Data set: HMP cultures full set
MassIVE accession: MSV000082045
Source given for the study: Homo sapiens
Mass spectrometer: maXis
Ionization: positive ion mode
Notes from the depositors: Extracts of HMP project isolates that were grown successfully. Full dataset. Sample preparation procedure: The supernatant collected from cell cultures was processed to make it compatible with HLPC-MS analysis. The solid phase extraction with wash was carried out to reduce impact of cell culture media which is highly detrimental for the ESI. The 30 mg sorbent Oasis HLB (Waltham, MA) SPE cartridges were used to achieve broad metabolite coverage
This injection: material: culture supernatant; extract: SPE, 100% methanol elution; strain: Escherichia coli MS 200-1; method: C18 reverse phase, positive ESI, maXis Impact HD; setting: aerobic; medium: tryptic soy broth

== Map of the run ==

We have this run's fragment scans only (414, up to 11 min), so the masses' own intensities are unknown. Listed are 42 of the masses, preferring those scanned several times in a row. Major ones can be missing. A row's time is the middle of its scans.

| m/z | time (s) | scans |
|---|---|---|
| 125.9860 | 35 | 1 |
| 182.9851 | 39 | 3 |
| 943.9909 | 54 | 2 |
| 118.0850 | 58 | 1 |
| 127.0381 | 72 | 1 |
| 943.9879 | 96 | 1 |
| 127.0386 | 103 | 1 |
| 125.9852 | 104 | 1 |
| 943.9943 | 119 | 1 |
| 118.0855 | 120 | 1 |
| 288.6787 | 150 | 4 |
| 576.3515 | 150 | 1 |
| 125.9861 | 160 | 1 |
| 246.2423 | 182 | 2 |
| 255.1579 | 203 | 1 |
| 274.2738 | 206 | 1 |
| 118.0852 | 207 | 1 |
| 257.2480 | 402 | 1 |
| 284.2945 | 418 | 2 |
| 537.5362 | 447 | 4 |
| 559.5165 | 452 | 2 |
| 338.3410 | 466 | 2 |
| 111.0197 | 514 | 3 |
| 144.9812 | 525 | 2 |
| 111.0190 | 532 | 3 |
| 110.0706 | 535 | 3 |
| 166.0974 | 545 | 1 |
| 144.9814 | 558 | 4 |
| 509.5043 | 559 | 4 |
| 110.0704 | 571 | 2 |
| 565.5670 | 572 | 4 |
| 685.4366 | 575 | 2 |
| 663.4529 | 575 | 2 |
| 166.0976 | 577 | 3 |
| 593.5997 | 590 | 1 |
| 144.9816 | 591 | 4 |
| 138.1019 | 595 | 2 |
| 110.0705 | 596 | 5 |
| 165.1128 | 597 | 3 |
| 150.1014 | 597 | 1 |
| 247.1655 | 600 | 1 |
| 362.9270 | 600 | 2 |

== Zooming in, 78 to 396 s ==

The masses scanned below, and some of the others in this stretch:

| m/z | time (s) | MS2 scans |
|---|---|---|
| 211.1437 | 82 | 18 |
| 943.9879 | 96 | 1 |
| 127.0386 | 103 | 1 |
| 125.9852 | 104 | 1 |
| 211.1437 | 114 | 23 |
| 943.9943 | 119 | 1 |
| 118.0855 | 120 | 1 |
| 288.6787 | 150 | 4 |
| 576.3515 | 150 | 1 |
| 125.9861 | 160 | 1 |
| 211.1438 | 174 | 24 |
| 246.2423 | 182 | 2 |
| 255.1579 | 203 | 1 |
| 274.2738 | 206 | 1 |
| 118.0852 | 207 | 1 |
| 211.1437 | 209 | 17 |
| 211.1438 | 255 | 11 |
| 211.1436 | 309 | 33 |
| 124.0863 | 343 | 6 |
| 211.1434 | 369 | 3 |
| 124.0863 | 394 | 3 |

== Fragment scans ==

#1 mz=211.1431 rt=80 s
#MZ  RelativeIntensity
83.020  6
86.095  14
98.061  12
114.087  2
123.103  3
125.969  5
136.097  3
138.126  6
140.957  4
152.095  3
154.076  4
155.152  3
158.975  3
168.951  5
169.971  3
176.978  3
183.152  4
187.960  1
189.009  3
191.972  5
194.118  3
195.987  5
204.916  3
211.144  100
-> Ion formula C11H19N2O2+; adduct and structure open.

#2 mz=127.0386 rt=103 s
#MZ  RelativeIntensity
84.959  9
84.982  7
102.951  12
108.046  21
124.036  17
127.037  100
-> Tentative composition C6H7O3+. A better scan would help confirm this.

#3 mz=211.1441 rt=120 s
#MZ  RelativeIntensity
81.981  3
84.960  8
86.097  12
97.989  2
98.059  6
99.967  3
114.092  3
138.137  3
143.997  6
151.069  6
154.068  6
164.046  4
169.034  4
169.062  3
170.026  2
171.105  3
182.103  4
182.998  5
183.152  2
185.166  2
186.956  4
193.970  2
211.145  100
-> Tentative composition C11H19N2O2+.

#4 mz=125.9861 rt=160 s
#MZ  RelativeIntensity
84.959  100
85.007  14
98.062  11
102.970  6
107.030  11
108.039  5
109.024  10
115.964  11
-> Probably not a sample metabolite as such: calcium adduct ion, CaC3H4NO2+.

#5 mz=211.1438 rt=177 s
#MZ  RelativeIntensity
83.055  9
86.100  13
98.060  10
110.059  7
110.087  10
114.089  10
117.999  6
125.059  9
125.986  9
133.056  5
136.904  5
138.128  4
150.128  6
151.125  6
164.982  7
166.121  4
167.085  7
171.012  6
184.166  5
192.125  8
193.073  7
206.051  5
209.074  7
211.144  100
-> Tentative composition C11H19N2O2+.

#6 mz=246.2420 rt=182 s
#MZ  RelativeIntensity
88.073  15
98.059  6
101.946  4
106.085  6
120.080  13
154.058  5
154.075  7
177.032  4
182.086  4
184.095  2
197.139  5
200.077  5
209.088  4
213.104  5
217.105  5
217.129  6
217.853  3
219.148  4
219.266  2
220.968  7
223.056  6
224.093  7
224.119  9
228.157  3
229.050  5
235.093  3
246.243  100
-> Ion formula C14H32NO2+; adduct and structure open. A better scan would help confirm this.

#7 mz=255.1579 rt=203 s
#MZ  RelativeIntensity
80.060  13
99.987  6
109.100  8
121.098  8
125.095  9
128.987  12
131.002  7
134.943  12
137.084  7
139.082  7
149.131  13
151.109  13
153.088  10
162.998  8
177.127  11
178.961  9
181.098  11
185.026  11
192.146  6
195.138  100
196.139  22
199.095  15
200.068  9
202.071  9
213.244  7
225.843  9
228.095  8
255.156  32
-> Ion formula C14H23O4+; adduct and structure open. A better scan would help confirm this.
Fragment ions: 255.156: C14H23O4+ (precursor); 199.095: C10H15O4+ (loss of C4H8); 195.138: C12H19O2+ (loss of C2H4O2); 177.127: C12H17O+ (loss of C2H6O3); 149.131: C11H17+; 125.095: C8H13O+; 109.100: C8H13+

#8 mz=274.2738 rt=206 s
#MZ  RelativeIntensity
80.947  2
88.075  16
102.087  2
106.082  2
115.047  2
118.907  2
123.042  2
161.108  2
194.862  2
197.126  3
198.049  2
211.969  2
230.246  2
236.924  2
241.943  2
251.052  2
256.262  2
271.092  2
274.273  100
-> Ion formula C16H36NO2+; adduct and structure open.

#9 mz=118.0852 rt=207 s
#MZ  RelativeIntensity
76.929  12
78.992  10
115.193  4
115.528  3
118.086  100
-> Tentative composition C5H12NO2+. A better scan would help confirm this.

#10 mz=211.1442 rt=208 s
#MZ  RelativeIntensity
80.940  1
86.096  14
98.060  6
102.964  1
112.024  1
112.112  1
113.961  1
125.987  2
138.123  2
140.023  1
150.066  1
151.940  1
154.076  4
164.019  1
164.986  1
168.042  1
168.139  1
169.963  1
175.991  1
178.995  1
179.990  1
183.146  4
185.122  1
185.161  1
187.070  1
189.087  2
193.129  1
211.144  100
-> Ion C11H19N2O2+, likely [M+H]+ of C11H18N2O2; structure open.
Fragment ions: 211.144: C11H19N2O2+ (precursor); 168.139: C10H18NO+ (loss of HNCO); 112.112: C7H14N+ (loss of C4H5NO2); 98.060: C5H8NO+; 86.096: C5H12N+

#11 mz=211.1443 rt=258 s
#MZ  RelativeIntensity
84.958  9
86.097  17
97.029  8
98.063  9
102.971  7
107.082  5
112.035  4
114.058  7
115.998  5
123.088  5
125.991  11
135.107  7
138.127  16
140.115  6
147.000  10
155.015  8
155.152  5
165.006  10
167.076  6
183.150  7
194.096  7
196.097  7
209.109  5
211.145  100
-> Tentative composition C11H19N2O2+.

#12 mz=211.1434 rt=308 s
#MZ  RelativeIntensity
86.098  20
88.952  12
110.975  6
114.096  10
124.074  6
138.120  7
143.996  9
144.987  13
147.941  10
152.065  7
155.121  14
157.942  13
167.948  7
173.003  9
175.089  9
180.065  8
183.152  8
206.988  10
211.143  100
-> Ion C11H19N2O2+, likely [M+H]+ of C11H18N2O2; structure open.

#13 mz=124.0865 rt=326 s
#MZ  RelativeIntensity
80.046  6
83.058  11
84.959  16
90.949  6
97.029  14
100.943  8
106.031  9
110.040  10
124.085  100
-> Ion formula C6H10N3+; adduct and structure open. A better scan would help confirm this.

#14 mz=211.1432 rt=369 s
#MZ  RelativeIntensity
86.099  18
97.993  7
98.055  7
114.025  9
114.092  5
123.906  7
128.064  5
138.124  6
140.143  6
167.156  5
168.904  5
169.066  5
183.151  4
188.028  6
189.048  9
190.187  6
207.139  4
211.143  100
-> Tentative composition C11H19N2O2+.

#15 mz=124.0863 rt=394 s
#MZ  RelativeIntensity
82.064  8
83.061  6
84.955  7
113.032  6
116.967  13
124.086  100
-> Ion formula C6H10N3+; adduct and structure open. A better scan would help confirm this.

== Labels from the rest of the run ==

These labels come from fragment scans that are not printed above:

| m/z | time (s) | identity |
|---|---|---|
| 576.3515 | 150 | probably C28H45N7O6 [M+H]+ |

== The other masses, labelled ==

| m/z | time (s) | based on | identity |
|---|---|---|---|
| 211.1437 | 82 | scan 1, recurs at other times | probably C11H19N2O2+ (perhaps background, or a peak's tail) |
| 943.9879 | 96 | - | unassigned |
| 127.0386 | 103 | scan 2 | tentatively C6H7O3+ |
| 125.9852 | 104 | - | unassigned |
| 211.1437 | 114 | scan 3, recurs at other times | tentatively C11H19N2O2+ (perhaps background, or a peak's tail) |
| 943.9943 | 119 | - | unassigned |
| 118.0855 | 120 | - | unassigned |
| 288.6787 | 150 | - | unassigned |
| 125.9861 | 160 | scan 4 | probably a calcium adduct ion |
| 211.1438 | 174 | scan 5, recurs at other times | tentatively C11H19N2O2+ (perhaps background, or a peak's tail) |
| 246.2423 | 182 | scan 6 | probably C14H32NO2+ |
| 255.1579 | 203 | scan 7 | probably C14H23O4+ |
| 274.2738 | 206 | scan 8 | probably C16H36NO2+ |
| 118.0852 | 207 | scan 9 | tentatively C5H12NO2+ |
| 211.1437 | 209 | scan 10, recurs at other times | probably C11H18N2O2 [M+H]+ (perhaps background, or a peak's tail) |
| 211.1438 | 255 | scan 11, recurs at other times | tentatively C11H19N2O2+ (perhaps background, or a peak's tail) |
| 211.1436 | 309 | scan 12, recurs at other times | probably C11H18N2O2 [M+H]+ (perhaps background, or a peak's tail) |
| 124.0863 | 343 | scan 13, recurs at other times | probably C6H10N3+ (perhaps background, or a peak's tail) |
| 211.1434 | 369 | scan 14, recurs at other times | tentatively C11H19N2O2+ (perhaps background, or a peak's tail) |
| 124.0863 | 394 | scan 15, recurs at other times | probably C6H10N3+ (perhaps background, or a peak's tail) |